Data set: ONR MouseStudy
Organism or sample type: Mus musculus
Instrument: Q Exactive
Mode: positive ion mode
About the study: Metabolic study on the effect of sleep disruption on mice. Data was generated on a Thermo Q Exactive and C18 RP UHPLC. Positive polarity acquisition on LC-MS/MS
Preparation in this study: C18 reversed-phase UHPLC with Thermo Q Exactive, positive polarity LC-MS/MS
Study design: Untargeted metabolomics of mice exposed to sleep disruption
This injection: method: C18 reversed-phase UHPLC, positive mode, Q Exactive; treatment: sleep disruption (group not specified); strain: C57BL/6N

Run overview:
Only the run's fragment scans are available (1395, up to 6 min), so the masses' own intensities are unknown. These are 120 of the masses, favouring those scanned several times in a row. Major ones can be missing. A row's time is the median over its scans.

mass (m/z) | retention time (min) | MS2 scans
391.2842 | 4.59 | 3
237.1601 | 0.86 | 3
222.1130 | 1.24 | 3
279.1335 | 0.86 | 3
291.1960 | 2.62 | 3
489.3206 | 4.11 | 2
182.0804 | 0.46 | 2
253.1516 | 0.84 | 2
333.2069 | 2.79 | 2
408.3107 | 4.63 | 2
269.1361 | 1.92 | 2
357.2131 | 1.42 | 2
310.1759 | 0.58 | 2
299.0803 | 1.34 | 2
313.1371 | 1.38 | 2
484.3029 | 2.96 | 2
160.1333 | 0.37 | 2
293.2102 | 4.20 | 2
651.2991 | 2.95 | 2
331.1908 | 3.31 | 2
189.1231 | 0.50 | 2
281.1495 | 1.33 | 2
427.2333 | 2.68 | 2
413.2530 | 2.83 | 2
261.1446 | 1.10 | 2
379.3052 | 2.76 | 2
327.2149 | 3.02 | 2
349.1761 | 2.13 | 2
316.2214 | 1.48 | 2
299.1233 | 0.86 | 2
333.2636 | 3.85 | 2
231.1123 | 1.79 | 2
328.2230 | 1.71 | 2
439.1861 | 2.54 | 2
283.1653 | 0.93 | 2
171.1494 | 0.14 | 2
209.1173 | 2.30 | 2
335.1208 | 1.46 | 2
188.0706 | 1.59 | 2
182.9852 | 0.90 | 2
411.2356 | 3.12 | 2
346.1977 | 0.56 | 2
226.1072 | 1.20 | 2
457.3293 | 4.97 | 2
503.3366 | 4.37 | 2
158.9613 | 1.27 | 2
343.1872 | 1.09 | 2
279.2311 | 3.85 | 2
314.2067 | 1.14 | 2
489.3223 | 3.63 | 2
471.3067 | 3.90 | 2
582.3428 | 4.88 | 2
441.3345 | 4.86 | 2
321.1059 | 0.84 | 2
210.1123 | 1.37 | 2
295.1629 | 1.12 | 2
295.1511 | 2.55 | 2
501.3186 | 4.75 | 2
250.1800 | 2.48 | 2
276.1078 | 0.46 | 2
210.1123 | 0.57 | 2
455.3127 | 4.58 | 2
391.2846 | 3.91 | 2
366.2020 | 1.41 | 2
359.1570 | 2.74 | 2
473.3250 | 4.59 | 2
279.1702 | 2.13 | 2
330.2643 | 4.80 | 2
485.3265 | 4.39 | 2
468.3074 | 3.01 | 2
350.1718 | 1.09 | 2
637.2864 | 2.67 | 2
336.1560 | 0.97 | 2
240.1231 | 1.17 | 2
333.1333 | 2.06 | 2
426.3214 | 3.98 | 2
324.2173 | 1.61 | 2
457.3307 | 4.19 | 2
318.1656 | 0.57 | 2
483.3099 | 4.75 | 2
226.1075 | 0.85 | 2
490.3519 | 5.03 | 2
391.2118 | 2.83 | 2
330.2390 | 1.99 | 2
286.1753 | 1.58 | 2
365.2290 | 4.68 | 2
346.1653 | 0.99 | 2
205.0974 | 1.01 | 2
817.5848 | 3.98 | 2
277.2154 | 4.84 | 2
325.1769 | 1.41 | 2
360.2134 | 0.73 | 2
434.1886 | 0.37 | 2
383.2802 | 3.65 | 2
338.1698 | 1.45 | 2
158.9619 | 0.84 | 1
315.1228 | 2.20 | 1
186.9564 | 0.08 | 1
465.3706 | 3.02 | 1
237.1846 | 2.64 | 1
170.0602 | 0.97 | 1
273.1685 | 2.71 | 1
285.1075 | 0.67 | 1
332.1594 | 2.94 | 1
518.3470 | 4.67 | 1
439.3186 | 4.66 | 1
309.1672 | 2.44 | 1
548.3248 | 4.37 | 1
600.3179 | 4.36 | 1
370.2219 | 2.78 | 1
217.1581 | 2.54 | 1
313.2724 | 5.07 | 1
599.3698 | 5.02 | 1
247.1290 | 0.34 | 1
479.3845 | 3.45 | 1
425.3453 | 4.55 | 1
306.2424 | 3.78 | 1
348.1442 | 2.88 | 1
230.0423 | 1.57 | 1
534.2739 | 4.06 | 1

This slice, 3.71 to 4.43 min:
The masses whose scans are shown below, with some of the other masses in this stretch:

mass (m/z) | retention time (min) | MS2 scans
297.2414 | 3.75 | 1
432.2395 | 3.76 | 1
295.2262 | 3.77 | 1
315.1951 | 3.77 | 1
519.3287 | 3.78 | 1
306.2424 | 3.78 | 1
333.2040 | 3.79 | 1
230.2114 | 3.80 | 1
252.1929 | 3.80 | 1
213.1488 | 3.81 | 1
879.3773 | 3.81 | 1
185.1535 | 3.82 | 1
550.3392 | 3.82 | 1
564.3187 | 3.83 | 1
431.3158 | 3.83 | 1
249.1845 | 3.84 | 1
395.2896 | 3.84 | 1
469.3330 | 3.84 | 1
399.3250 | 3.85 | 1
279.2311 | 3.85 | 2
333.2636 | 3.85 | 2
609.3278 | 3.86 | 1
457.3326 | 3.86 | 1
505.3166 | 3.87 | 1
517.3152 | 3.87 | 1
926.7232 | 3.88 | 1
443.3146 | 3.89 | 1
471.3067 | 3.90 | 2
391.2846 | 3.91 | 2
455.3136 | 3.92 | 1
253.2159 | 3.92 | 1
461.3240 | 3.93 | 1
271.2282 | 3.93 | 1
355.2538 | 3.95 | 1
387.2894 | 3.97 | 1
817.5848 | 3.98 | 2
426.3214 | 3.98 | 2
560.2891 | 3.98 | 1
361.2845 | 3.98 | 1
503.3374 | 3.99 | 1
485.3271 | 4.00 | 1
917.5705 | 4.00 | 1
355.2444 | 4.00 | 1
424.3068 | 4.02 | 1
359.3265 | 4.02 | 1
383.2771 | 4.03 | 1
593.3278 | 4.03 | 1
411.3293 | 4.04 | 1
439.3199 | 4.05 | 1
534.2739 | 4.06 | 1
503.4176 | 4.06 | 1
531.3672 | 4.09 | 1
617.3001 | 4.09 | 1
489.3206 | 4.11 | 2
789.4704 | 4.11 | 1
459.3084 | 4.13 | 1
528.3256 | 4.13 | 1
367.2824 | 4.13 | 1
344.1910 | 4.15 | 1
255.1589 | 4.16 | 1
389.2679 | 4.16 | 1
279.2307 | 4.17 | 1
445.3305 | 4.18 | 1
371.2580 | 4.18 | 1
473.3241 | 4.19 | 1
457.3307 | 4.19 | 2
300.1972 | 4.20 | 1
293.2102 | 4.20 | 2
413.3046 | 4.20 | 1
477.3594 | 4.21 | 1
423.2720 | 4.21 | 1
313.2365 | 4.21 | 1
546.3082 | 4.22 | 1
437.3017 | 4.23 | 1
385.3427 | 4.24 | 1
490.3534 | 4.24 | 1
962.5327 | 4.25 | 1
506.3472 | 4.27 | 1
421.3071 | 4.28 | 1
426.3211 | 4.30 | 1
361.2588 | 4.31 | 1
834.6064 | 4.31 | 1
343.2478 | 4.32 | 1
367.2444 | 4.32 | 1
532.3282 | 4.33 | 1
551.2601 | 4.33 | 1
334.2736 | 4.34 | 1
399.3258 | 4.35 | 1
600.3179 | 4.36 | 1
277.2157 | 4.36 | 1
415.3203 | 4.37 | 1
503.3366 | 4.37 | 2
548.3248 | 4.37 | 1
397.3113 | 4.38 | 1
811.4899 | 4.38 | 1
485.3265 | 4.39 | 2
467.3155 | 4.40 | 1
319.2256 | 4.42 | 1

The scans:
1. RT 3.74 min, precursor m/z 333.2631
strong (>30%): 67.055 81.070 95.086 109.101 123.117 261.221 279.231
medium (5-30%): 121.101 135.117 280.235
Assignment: C18H37O5+; most likely C18H36O5 as [M+H]+. No structure assigned. Likely class: Fatty Acyls.
Chance of each structure for C18H36O5 [M+H]+: CCCCCC(O)C(O)CC(O)CCCCCCCCC(=O)O (in silico) (5%); 9,10,13-trihydroxystearic acid, CCCCCC(O)CCC(O)C(O)CCCCCCCC(=O)O (4%); 9,12,13-trihydroxyoctadecanoic acid, CCCCCC(O)C(O)CCC(O)CCCCCCCC(=O)O (in silico) (3%); not listed (88%)
Assigned peaks: 67.055 C5H7+; 81.070 C6H9+; 95.086 C7H11+; 109.101 C8H13+; 123.117 C9H15+; 135.117 C10H15+; 261.221 C18H29O+; 279.231 C18H31O2+ (loss of 3 H2O)

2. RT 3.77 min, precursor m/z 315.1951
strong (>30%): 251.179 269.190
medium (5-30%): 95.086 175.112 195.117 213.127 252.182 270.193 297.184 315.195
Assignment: The ion is C20H27O3+. Likely class: Prenol lipids.
Assigned peaks: 95.086 C7H11+; 175.112 C12H15O+; 195.117 C15H15+; 213.127 C15H17O+; 251.179 C19H23+ (loss of CH2O2 + H2O); 269.190 C19H25O+ (loss of CH2O2); 297.184 C20H25O2+ (loss of H2O); 315.195 precursor

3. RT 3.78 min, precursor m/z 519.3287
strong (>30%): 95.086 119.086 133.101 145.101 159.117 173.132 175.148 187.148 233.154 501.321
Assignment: Tentative composition C30H47O7+.
Assigned peaks: 95.086 C7H11+; 119.086 C9H11+; 145.101 C11H13+; 159.117 C12H15+; 173.132 C13H17+; 175.148 C13H19+; 187.148 C14H19+; 233.154 C15H21O2+; 501.321 C30H45O6+ (loss of H2O)

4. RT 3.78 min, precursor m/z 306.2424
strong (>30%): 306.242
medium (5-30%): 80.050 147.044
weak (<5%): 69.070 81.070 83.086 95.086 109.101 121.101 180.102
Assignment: The ion is C19H32NO2+.
Assigned peaks: 69.070 C5H9+; 80.050 C5H6N+; 81.070 C6H9+; 83.086 C6H11+; 95.086 C7H11+; 109.101 C8H13+; 147.044 C9H7O2+; 180.102 C10H14NO2+; 306.242 precursor

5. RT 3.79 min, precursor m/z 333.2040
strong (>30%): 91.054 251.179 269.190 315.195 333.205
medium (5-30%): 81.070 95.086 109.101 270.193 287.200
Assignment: C20H29O4+; most likely C20H28O4 as [M+H]+. No structure assigned.
Assigned peaks: 81.070 C6H9+; 91.054 C7H7+; 95.086 C7H11+; 109.101 C8H13+; 251.179 C19H23+; 269.190 C19H25O+ (loss of CH2O2 + H2O); 287.200 C19H27O2+ (loss of CH2O2); 315.195 C20H27O3+ (loss of H2O); 333.205 precursor

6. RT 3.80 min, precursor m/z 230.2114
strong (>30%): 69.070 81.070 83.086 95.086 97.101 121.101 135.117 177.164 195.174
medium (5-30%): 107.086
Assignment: The ion is C13H28NO2+. Likely class: Fatty Acyls.
Assigned peaks: 69.070 C5H9+; 81.070 C6H9+; 83.086 C6H11+; 95.086 C7H11+; 97.101 C7H13+; 107.086 C8H11+; 135.117 C10H15+; 177.164 C13H21+ (loss of 2 H2O + NH3); 195.174 C13H23O+ (loss of H2O + NH3)

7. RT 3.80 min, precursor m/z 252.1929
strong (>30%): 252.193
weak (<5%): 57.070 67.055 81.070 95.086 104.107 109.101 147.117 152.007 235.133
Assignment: C13H27NNaO2+; most likely C13H27NO2 as [M+Na]+. No structure assigned. Likely class: Fatty Acyls. Another ion of the same compound would help confirm this.
Assigned peaks: 57.070 C4H9+; 67.055 C5H7+; 81.070 C6H9+; 95.086 C7H11+; 104.107 C5H14NO+; 109.101 C8H13+; 147.117 C11H15+; 252.193 precursor

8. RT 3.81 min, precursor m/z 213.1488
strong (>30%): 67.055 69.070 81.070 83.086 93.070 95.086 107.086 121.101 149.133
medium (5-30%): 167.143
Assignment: The ion is C12H21O3+.
Assigned peaks: 67.055 C5H7+; 69.070 C5H9+; 81.070 C6H9+; 83.086 C6H11+; 93.070 C7H9+; 95.086 C7H11+; 107.086 C8H11+; 149.133 C11H17+ (loss of CH2O2 + H2O); 167.143 C11H19O+ (loss of CH2O2)

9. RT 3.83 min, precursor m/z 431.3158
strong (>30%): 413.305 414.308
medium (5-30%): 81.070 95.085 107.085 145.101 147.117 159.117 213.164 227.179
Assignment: The ion is C27H43O4+. Likely class: Steroids and steroid derivatives.
Assigned peaks: 81.070 C6H9+; 95.085 C7H11+; 107.085 C8H11+; 145.101 C11H13+; 147.117 C11H15+; 159.117 C12H15+; 213.164 C16H21+; 227.179 C17H23+; 413.305 C27H41O3+ (loss of H2O)

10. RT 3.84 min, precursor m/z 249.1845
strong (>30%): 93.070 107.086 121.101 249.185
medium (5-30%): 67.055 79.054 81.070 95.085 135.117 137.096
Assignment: The ion is C16H25O2+.
Assigned peaks: 67.055 C5H7+; 79.054 C6H7+; 81.070 C6H9+; 93.070 C7H9+; 95.085 C7H11+; 107.086 C8H11+; 135.117 C10H15+; 137.096 C9H13O+; 249.185 precursor

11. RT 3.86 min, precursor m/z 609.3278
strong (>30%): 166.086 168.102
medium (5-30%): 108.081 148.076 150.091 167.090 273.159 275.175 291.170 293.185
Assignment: The ion is C33H45N4O7+. Likely class: Tetrapyrroles and derivatives.
Assigned peaks: 108.081 C7H10N+; 148.076 C9H10NO+; 150.091 C9H12NO+; 166.086 C9H12NO2+; 168.102 C9H14NO2+; 273.159 C16H21N2O2+; 275.175 C16H23N2O2+; 291.170 C16H23N2O3+; 293.185 C16H25N2O3+

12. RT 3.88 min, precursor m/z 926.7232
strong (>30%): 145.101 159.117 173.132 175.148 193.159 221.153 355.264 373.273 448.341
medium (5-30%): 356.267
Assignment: Fragments with one fitting formula: 173.132 C13H17+, 159.117 C12H15+, 145.101 C11H13+.

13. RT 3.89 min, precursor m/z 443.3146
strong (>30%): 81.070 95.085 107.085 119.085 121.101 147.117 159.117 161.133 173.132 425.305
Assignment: The ion is C28H43O4+.
Assigned peaks: 81.070 C6H9+; 95.085 C7H11+; 107.085 C8H11+; 119.085 C9H11+; 147.117 C11H15+; 159.117 C12H15+; 161.133 C12H17+; 173.132 C13H17+; 425.305 C28H41O3+ (loss of H2O)

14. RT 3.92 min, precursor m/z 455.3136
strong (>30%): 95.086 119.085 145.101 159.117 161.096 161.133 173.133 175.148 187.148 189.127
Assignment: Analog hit: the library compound | C=C(C)C1CCC2(C(=O)O)CCC3(C)C(CCC4C5(C)CCC(=O)C(C)(C)C5C(O)CC43C)C12 | [M+H]+ | delta -16.0313 | -CH4. So [M+H]+ of C29H42O4. The scaffold is a hypothesis.
Assigned peaks: 95.086 C7H11+; 119.085 C9H11+; 145.101 C11H13+; 159.117 C12H15+; 161.133 C12H17+; 173.133 C13H17+; 175.148 C13H19+; 187.148 C14H19+; 189.127 C13H17O+

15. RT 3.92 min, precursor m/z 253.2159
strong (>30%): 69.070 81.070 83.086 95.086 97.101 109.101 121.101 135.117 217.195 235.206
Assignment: The ion is C16H29O2+. Likely class: Fatty Acyls.
Assigned peaks: 69.070 C5H9+; 81.070 C6H9+; 83.086 C6H11+; 95.086 C7H11+; 97.101 C7H13+; 109.101 C8H13+; 135.117 C10H15+; 217.195 C16H25+ (loss of 2 H2O); 235.206 C16H27O+ (loss of H2O)

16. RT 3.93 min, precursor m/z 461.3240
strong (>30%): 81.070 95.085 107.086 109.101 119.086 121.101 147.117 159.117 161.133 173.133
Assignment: The ion is C28H45O5+.
Assigned peaks: 81.070 C6H9+; 95.085 C7H11+; 107.086 C8H11+; 109.101 C8H13+; 119.086 C9H11+; 147.117 C11H15+; 159.117 C12H15+; 161.133 C12H17+; 173.133 C13H17+

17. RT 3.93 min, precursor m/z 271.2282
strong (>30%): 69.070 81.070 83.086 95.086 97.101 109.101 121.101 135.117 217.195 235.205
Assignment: The ion is C16H31O3+. Likely class: Fatty Acyls.
Assigned peaks: 69.070 C5H9+; 81.070 C6H9+; 83.086 C6H11+; 95.086 C7H11+; 97.101 C7H13+; 109.101 C8H13+; 135.117 C10H15+; 217.195 C16H25+ (loss of 3 H2O); 235.205 C16H27O+ (loss of 2 H2O)

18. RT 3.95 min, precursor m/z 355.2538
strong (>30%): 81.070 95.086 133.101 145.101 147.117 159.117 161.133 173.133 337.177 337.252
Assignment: Fragments with one fitting formula: 147.117 C11H15+, 145.101 C11H13+, 95.086 C7H11+, 81.070 C6H9+.

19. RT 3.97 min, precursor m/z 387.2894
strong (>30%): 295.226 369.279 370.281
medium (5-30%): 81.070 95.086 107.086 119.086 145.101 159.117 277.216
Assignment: Likely Cholic Acid, Methyl Ester, COC(=O)CCC(C)C1CCC2C3C(O)CC4CC(O)CCC4(C)C3CC(O)C12C (C25H42O5, [M+H-2H2O]+). Likely class: Steroids and steroid derivatives.
Chance of each structure for C25H42O5 [M+H-2H2O]+: Cholic Acid, Methyl Ester, COC(=O)CCC(C)C1CCC2C3C(O)CC4CC(O)CCC4(C)C3CC(O)C12C (85%); not listed (15%)
Assigned peaks: 81.070 C6H9+; 95.086 C7H11+; 107.086 C8H11+; 119.086 C9H11+; 145.101 C11H13+; 159.117 C12H15+; 277.216 C18H29O2+; 295.226 C18H31O3+ (loss of C7H8); 369.279 C25H37O2+ (loss of H2O)

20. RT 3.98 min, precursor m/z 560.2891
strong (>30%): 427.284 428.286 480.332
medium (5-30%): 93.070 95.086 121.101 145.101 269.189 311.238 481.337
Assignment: Precursor loses SO3 to 480.332. Fragments with one fitting formula: 145.101 C11H13+, 95.086 C7H11+, 93.070 C7H9+. Formula candidates: C27H48NO7P2+, score 0.16.

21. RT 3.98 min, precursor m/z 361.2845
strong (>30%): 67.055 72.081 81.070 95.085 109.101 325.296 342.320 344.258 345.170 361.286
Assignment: Tentative composition C22H37N2O2+.
Assigned peaks: 67.055 C5H7+; 72.081 C4H10N+; 81.070 C6H9+; 95.085 C7H11+; 109.101 C8H13+; 344.258 C22H34NO2+ (loss of NH3); 361.286 precursor

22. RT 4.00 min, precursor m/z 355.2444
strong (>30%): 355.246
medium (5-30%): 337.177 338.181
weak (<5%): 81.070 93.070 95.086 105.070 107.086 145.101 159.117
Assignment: Fragments with one fitting formula: 159.117 C12H15+, 145.101 C11H13+, 107.086 C8H11+, 105.070 C8H9+, 95.086 C7H11+, 93.070 C7H9+, 81.070 C6H9+.

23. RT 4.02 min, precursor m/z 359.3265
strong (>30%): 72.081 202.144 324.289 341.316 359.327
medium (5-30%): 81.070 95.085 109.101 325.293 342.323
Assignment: C20H43N2O3+; most likely C20H42N2O3 as [M+H]+. No structure assigned.
Chance of each structure for C20H42N2O3 [M+H]+: NCCCCNC(=O)CCCCCCCCC(O)CCCCCCO (in silico) (9%); NCCCCNC(=O)CCCCCCCC(O)CCCCCCCO (in silico) (7%); not listed (84%)
Assigned peaks: 72.081 C4H10N+; 81.070 C6H9+; 95.085 C7H11+; 109.101 C8H13+; 202.144 C10H20NO3+; 324.289 C20H38NO2+ (loss of H2O + NH3); 341.316 C20H41N2O2+ (loss of H2O); 359.327 precursor

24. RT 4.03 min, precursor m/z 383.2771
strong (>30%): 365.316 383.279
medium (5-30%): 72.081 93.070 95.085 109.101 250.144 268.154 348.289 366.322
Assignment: Fragments with one fitting formula: 109.101 C8H13+, 95.085 C7H11+, 93.070 C7H9+, 72.081 C4H10N+.

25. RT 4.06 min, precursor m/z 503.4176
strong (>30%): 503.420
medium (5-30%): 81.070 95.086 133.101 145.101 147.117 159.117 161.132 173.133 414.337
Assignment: Tentative composition C31H55N2O3+.
Chance of each structure for C31H54N2O3 [M+H]+: CC(CCC(=O)NCCCN1CCCC1)C1CCC2C3C(O)CC4CC(O)CCC4(C)C3CCC12C (11%); CC(CCC(=O)NCCCN1CCCC1)C1CCC2C3CC(O)C4CC(O)CCC4(C)C3CCC12C (in silico) (3%); not listed (86%)
Assigned peaks: 81.070 C6H9+; 95.086 C7H11+; 145.101 C11H13+; 147.117 C11H15+; 159.117 C12H15+; 161.132 C12H17+; 173.133 C13H17+; 414.337 C27H44NO2+ (loss of C4H11NO); 503.420 precursor

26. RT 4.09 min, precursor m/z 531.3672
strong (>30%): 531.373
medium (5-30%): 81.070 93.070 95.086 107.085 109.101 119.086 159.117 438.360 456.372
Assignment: Fragments with one fitting formula: 159.117 C12H15+, 119.086 C9H11+, 109.101 C8H13+, 107.085 C8H11+, 95.086 C7H11+, 93.070 C7H9+, 81.070 C6H9+.

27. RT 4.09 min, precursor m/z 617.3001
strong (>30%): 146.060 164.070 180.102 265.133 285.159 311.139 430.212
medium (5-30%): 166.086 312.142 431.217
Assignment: C34H41N4O7+; most likely C34H40N4O7 as [M+H]+. No structure assigned.
Chance of each structure for C34H40N4O7 [M+H]+: C=CC1=C(C)C(Cc2[nH]c(C3c4[nH]c(Cc5[nH]c(C=O)c(C)c5CC)c(C)c4C(O)C3C(=O)O)c(CCC(=O)O)c2C)NC1=O (in silico) (11%); not listed (89%)
Assigned peaks: 146.060 C9H8NO+; 164.070 C9H10NO2+; 166.086 C9H12NO2+; 180.102 C10H14NO2+; 265.133 C17H17N2O+; 285.159 C17H21N2O2+; 311.139 C18H19N2O3+; 430.212 C26H28N3O3+

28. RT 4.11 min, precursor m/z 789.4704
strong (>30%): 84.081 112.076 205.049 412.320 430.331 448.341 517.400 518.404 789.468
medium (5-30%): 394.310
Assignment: Fragments with one fitting formula: 84.081 C5H10N+. Commonly read as 84.081 (lysine or pipecolate immonium), though other structures fit.

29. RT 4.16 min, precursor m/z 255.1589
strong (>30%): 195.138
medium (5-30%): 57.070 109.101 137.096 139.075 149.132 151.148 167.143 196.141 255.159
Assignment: C14H23O4+; most likely C14H22O4 as [M+H]+. No structure assigned.
Assigned peaks: 57.070 C4H9+; 109.101 C8H13+; 137.096 C9H13O+; 139.075 C8H11O2+; 149.132 C11H17+; 151.148 C11H19+; 167.143 C11H19O+ (loss of C3H4O3); 195.138 C12H19O2+ (loss of C2H4O2); 255.159 precursor

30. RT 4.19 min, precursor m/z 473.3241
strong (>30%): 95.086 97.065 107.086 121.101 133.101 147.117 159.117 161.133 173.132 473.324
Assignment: The ion is C29H45O5+.
Assigned peaks: 95.086 C7H11+; 97.065 C6H9O+; 107.086 C8H11+; 147.117 C11H15+; 159.117 C12H15+; 161.133 C12H17+; 173.132 C13H17+; 473.324 precursor

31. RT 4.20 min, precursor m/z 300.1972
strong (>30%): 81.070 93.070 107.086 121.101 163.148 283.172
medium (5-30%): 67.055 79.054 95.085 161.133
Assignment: The ion is C16H30NO2S+.
Assigned peaks: 67.055 C5H7+; 79.054 C6H7+; 81.070 C6H9+; 93.070 C7H9+; 95.085 C7H11+; 107.086 C8H11+; 161.133 C12H17+; 163.148 C12H19+; 283.172 C16H27O2S+ (loss of NH3)

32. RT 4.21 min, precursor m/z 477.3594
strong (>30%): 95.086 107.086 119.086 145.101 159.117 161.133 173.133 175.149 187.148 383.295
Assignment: Formula only (level 4): C29H48O5, [M+H]+.
Assigned peaks: 95.086 C7H11+; 107.086 C8H11+; 119.086 C9H11+; 145.101 C11H13+; 159.117 C12H15+; 161.133 C12H17+; 173.133 C13H17+; 175.149 C13H19+; 187.148 C14H19+; 383.295 C26H39O2+

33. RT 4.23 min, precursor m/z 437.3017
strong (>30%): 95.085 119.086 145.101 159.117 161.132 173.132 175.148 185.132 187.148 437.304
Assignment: The ion is C29H41O3+.
Assigned peaks: 95.085 C7H11+; 119.086 C9H11+; 145.101 C11H13+; 159.117 C12H15+; 161.132 C12H17+; 173.132 C13H17+; 175.148 C13H19+; 185.132 C14H17+; 187.148 C14H19+; 437.304 precursor

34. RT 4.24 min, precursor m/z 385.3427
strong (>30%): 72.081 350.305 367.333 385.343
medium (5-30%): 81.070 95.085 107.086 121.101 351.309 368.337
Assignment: C22H45N2O3+; most likely C22H44N2O3 as [M+H]+. No structure assigned.
Assigned peaks: 72.081 C4H10N+; 81.070 C6H9+; 95.085 C7H11+; 107.086 C8H11+; 350.305 C22H40NO2+ (loss of H2O + NH3); 367.333 C22H43N2O2+ (loss of H2O); 385.343 precursor

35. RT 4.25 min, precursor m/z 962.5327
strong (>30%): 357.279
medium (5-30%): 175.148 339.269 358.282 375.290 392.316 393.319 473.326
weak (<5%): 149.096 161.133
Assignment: Tentatively Ursodeoxycholic acid 3-sulfate, CC(CCC(=O)O)C1CCC2C3C(O)CC4CC(OS(=O)(=O)O)CCC4(C)C3CCC12C or a related isomer (C24H40O7S, [2M+NH4]+). Another ion of the same compound would help confirm this.
Assigned peaks: 149.096 C10H13O+; 161.133 C12H17+; 175.148 C13H19+; 339.269 C24H35O+; 357.279 C24H37O2+; 375.290 C24H39O3+; 392.316 C24H42NO3+

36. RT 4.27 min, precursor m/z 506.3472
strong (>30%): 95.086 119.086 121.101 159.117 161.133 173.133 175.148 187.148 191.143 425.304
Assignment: The ion is C29H48NO6+.
Assigned peaks: 95.086 C7H11+; 119.086 C9H11+; 159.117 C12H15+; 161.133 C12H17+; 173.133 C13H17+; 175.148 C13H19+; 187.148 C14H19+; 191.143 C13H19O+; 425.304 C28H41O3+

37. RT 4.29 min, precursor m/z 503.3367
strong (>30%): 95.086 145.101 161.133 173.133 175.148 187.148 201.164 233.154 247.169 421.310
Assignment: Tentative: ilexgeninA (C30H46O6, [M+H]+), CC1CCC2(C(=O)O)CCC3(C)C(=CCC4C5(C)CCC(O)C(C)(C(=O)O)C5CCC43C)C2C1(C)O, or a close isomer. (Lipids and lipid-like molecules / Prenol lipids).
Assigned peaks: 95.086 C7H11+; 145.101 C11H13+; 161.133 C12H17+; 173.133 C13H17+; 175.148 C13H19+; 187.148 C14H19+; 201.164 C15H21+; 247.169 C16H23O2+; 421.310 C29H41O2+

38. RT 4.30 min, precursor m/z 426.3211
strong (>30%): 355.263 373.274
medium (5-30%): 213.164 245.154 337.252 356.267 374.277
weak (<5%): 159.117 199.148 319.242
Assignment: [M+NH4]+, C24H40O5, CC(CCC(=O)O)C1CCC2C3C(O)CC4CC(O)CCC4(C)C3CC(O)C12C, cholic acid [level 2]. Compound class: Lipids and lipid-like molecules > Steroids and steroid derivatives.
Assigned peaks: 159.117 C12H15+; 199.148 C15H19+; 213.164 C16H21+; 337.252 C24H33O+; 355.263 C24H35O2+; 373.274 C24H37O3+ (loss of 2 H2O + NH3)

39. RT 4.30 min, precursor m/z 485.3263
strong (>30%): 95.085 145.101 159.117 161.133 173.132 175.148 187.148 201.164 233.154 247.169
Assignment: Elutes with scan 37, and together they fit one molecule, C30H46O6, as [M+H]+ there and [M+H-H2O]+ here. The ion is then C30H45O5+.
Assigned peaks: 95.085 C7H11+; 145.101 C11H13+; 159.117 C12H15+; 161.133 C12H17+; 173.132 C13H17+; 175.148 C13H19+; 187.148 C14H19+; 201.164 C15H21+; 233.154 C15H21O2+

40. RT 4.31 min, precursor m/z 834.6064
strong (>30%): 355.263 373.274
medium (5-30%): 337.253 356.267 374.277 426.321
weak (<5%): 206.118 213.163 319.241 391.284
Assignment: Comes out with scan 38, and together they fit one molecule, C24H40O5, as [M+NH4]+ there and [2M+NH4]+ here. So this ion is probably C48H84NO10+.
Assigned peaks: 206.118 C12H16NO2+; 319.241 C24H31+; 337.253 C24H33O+; 355.263 C24H35O2+; 373.274 C24H37O3+; 426.321 C24H44NO5+

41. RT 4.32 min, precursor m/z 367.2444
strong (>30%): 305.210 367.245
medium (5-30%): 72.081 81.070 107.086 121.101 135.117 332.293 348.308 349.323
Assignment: Fragments with one fitting formula: 135.117 C10H15+, 107.086 C8H11+, 81.070 C6H9+, 72.081 C4H10N+.

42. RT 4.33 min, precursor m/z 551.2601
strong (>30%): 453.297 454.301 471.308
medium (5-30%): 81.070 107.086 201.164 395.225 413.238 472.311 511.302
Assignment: C27H44NaO8S+; most likely C27H44O8S as [M+Na]+. No structure assigned. Likely class: Steroids and steroid derivatives.
Assigned peaks: 81.070 C6H9+; 107.086 C8H11+; 201.164 C15H21+; 413.238 C22H37O5S+; 453.297 C27H42NaO4+ (loss of H2O4S); 471.308 C27H44NaO5+ (loss of SO3)

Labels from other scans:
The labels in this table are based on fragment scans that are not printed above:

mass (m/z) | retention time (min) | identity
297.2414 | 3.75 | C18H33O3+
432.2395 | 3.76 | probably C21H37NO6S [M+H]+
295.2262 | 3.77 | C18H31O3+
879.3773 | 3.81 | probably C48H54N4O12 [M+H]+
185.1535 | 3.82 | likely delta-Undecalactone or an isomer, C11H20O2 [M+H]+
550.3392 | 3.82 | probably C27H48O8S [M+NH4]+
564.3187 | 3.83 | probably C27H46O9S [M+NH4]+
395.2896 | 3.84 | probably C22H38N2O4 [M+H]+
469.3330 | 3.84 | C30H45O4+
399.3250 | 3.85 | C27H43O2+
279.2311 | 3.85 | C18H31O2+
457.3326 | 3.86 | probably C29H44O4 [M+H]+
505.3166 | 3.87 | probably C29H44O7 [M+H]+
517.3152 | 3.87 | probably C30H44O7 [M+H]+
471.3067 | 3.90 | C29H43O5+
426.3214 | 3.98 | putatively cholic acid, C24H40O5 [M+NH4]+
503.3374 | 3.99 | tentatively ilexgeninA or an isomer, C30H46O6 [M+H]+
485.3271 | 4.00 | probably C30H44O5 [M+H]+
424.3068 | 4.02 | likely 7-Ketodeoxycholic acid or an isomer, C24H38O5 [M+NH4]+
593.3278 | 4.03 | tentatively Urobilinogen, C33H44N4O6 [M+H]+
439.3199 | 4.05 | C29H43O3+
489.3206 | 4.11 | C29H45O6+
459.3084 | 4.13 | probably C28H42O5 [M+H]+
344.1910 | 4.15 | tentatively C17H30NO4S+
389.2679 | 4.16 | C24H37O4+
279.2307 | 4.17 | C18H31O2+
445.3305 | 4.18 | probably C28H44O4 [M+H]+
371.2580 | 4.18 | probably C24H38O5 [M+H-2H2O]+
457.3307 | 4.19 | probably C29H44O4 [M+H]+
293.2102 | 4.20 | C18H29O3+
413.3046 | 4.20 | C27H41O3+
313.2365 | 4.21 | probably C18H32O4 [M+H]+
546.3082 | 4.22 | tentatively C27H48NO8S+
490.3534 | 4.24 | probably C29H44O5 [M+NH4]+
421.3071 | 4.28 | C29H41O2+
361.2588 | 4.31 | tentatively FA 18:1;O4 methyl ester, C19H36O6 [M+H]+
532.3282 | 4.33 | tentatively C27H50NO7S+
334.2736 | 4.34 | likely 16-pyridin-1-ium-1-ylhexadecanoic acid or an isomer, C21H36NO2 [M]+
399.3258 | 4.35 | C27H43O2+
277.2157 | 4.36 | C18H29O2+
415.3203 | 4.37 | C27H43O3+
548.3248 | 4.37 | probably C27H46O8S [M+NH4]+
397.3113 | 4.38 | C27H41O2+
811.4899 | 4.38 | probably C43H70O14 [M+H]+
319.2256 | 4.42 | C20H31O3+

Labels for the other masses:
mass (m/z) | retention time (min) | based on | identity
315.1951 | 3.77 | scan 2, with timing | probably [M+H-H2O]+ of the molecule that gives 333.2040 (C20H28O4)
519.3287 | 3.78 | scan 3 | tentatively C30H47O7+
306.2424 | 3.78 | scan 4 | C19H32NO2+
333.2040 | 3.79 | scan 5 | probably C20H28O4 [M+H]+
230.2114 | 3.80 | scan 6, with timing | probably [M+H]+ of the molecule that gives 252.1929 (C13H27NO2)
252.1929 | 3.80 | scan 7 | probably C13H27NO2 [M+Na]+
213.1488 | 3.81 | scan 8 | C12H21O3+
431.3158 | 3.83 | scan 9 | C27H43O4+
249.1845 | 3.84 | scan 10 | C16H25O2+
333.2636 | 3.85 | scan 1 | probably C18H36O5 [M+H]+
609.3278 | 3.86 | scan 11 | C33H45N4O7+
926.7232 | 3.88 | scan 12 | no label
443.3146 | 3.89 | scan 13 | C28H43O4+
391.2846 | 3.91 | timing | probably [M+H-H2O]+ of the molecule that gives 426.3214 (putatively cholic acid)
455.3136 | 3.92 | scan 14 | probably C29H42O4 [M+H]+
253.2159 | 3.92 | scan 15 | C16H29O2+
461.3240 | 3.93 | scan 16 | C28H45O5+
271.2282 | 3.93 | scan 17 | C16H31O3+
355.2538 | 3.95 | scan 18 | no label
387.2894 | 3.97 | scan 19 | likely Cholic Acid, Methyl Ester, C25H42O5 [M+H-2H2O]+
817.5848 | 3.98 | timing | probably [2M+H]+ of the molecule that gives 426.3214 (putatively cholic acid)
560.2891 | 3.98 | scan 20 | no label
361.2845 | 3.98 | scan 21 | tentatively C22H37N2O2+
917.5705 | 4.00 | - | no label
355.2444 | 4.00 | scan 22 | no label
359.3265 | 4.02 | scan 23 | probably C20H42N2O3 [M+H]+
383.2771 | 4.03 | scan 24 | no label
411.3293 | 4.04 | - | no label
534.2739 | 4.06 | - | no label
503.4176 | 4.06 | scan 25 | tentatively C31H55N2O3+
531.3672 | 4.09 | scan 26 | no label
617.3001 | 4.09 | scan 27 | probably C34H40N4O7 [M+H]+
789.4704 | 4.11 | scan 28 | no label
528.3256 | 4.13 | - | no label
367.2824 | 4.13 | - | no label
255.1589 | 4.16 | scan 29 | probably C14H22O4 [M+H]+
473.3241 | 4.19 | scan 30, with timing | probably [M+H]+ of the molecule that gives 490.3534 (C29H44O5)
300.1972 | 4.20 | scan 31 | C16H30NO2S+
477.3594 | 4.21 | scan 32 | probably C29H48O5 [M+H]+
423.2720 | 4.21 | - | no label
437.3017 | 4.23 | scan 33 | C29H41O3+
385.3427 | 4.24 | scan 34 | probably C22H44N2O3 [M+H]+
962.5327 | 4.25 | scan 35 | tentatively Ursodeoxycholic acid 3-sulfate or an isomer, C24H40O7S [2M+NH4]+
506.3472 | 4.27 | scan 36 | C29H48NO6+
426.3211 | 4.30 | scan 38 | putatively cholic acid, C24H40O5 [M+NH4]+
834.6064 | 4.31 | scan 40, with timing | probably [2M+NH4]+ of the molecule that gives 426.3211 (putatively cholic acid)
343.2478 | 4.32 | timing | probably [M+H-H2O]+ of the molecule that gives 361.2588 (tentatively FA 18:1;O4 methyl ester)
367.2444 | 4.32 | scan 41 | no label
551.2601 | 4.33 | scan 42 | probably C27H44O8S [M+Na]+
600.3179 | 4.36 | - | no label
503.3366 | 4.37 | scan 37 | tentatively ilexgeninA or an isomer, C30H46O6 [M+H]+
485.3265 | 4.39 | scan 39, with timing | probably [M+H-H2O]+ of the molecule that gives 503.3366 (tentatively ilexgeninA or an isomer)
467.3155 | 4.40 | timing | probably [M+H-2H2O]+ of the molecule that gives 503.3366 (tentatively ilexgeninA or an isomer)

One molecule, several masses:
- At 3.79 min, 2 masses probably come from one molecule, C20H28O4: 333.2040 [M+H]+ and 315.1951 [M+H-H2O]+.
- At 3.80 min, 2 masses probably come from one molecule, C13H27NO2: 252.1929 [M+Na]+ and 230.2114 [M+H]+.
- At 3.98 min, 3 masses probably come from one molecule, putatively cholic acid (C24H40O5): 426.3214 [M+NH4]+, 391.2846 [M+H-H2O]+ and 817.5848 [2M+H]+.
- At 4.24 min, 2 masses probably come from one molecule, C29H44O5: 490.3534 [M+NH4]+ and 473.3241 [M+H]+.
- At 4.30 min, 2 masses probably come from one molecule, putatively cholic acid (C24H40O5): 426.3211 [M+NH4]+ and 834.6064 [2M+NH4]+.
- At 4.31 min, 2 masses probably come from one molecule, tentatively FA 18:1;O4 methyl ester (C19H36O6): 361.2588 [M+H]+ and 343.2478 [M+H-H2O]+.
- At 4.37 min, 3 masses probably come from one molecule, tentatively ilexgeninA or an isomer (C30H46O6): 503.3366 [M+H]+, 485.3265 [M+H-H2O]+ and 467.3155 [M+H-2H2O]+.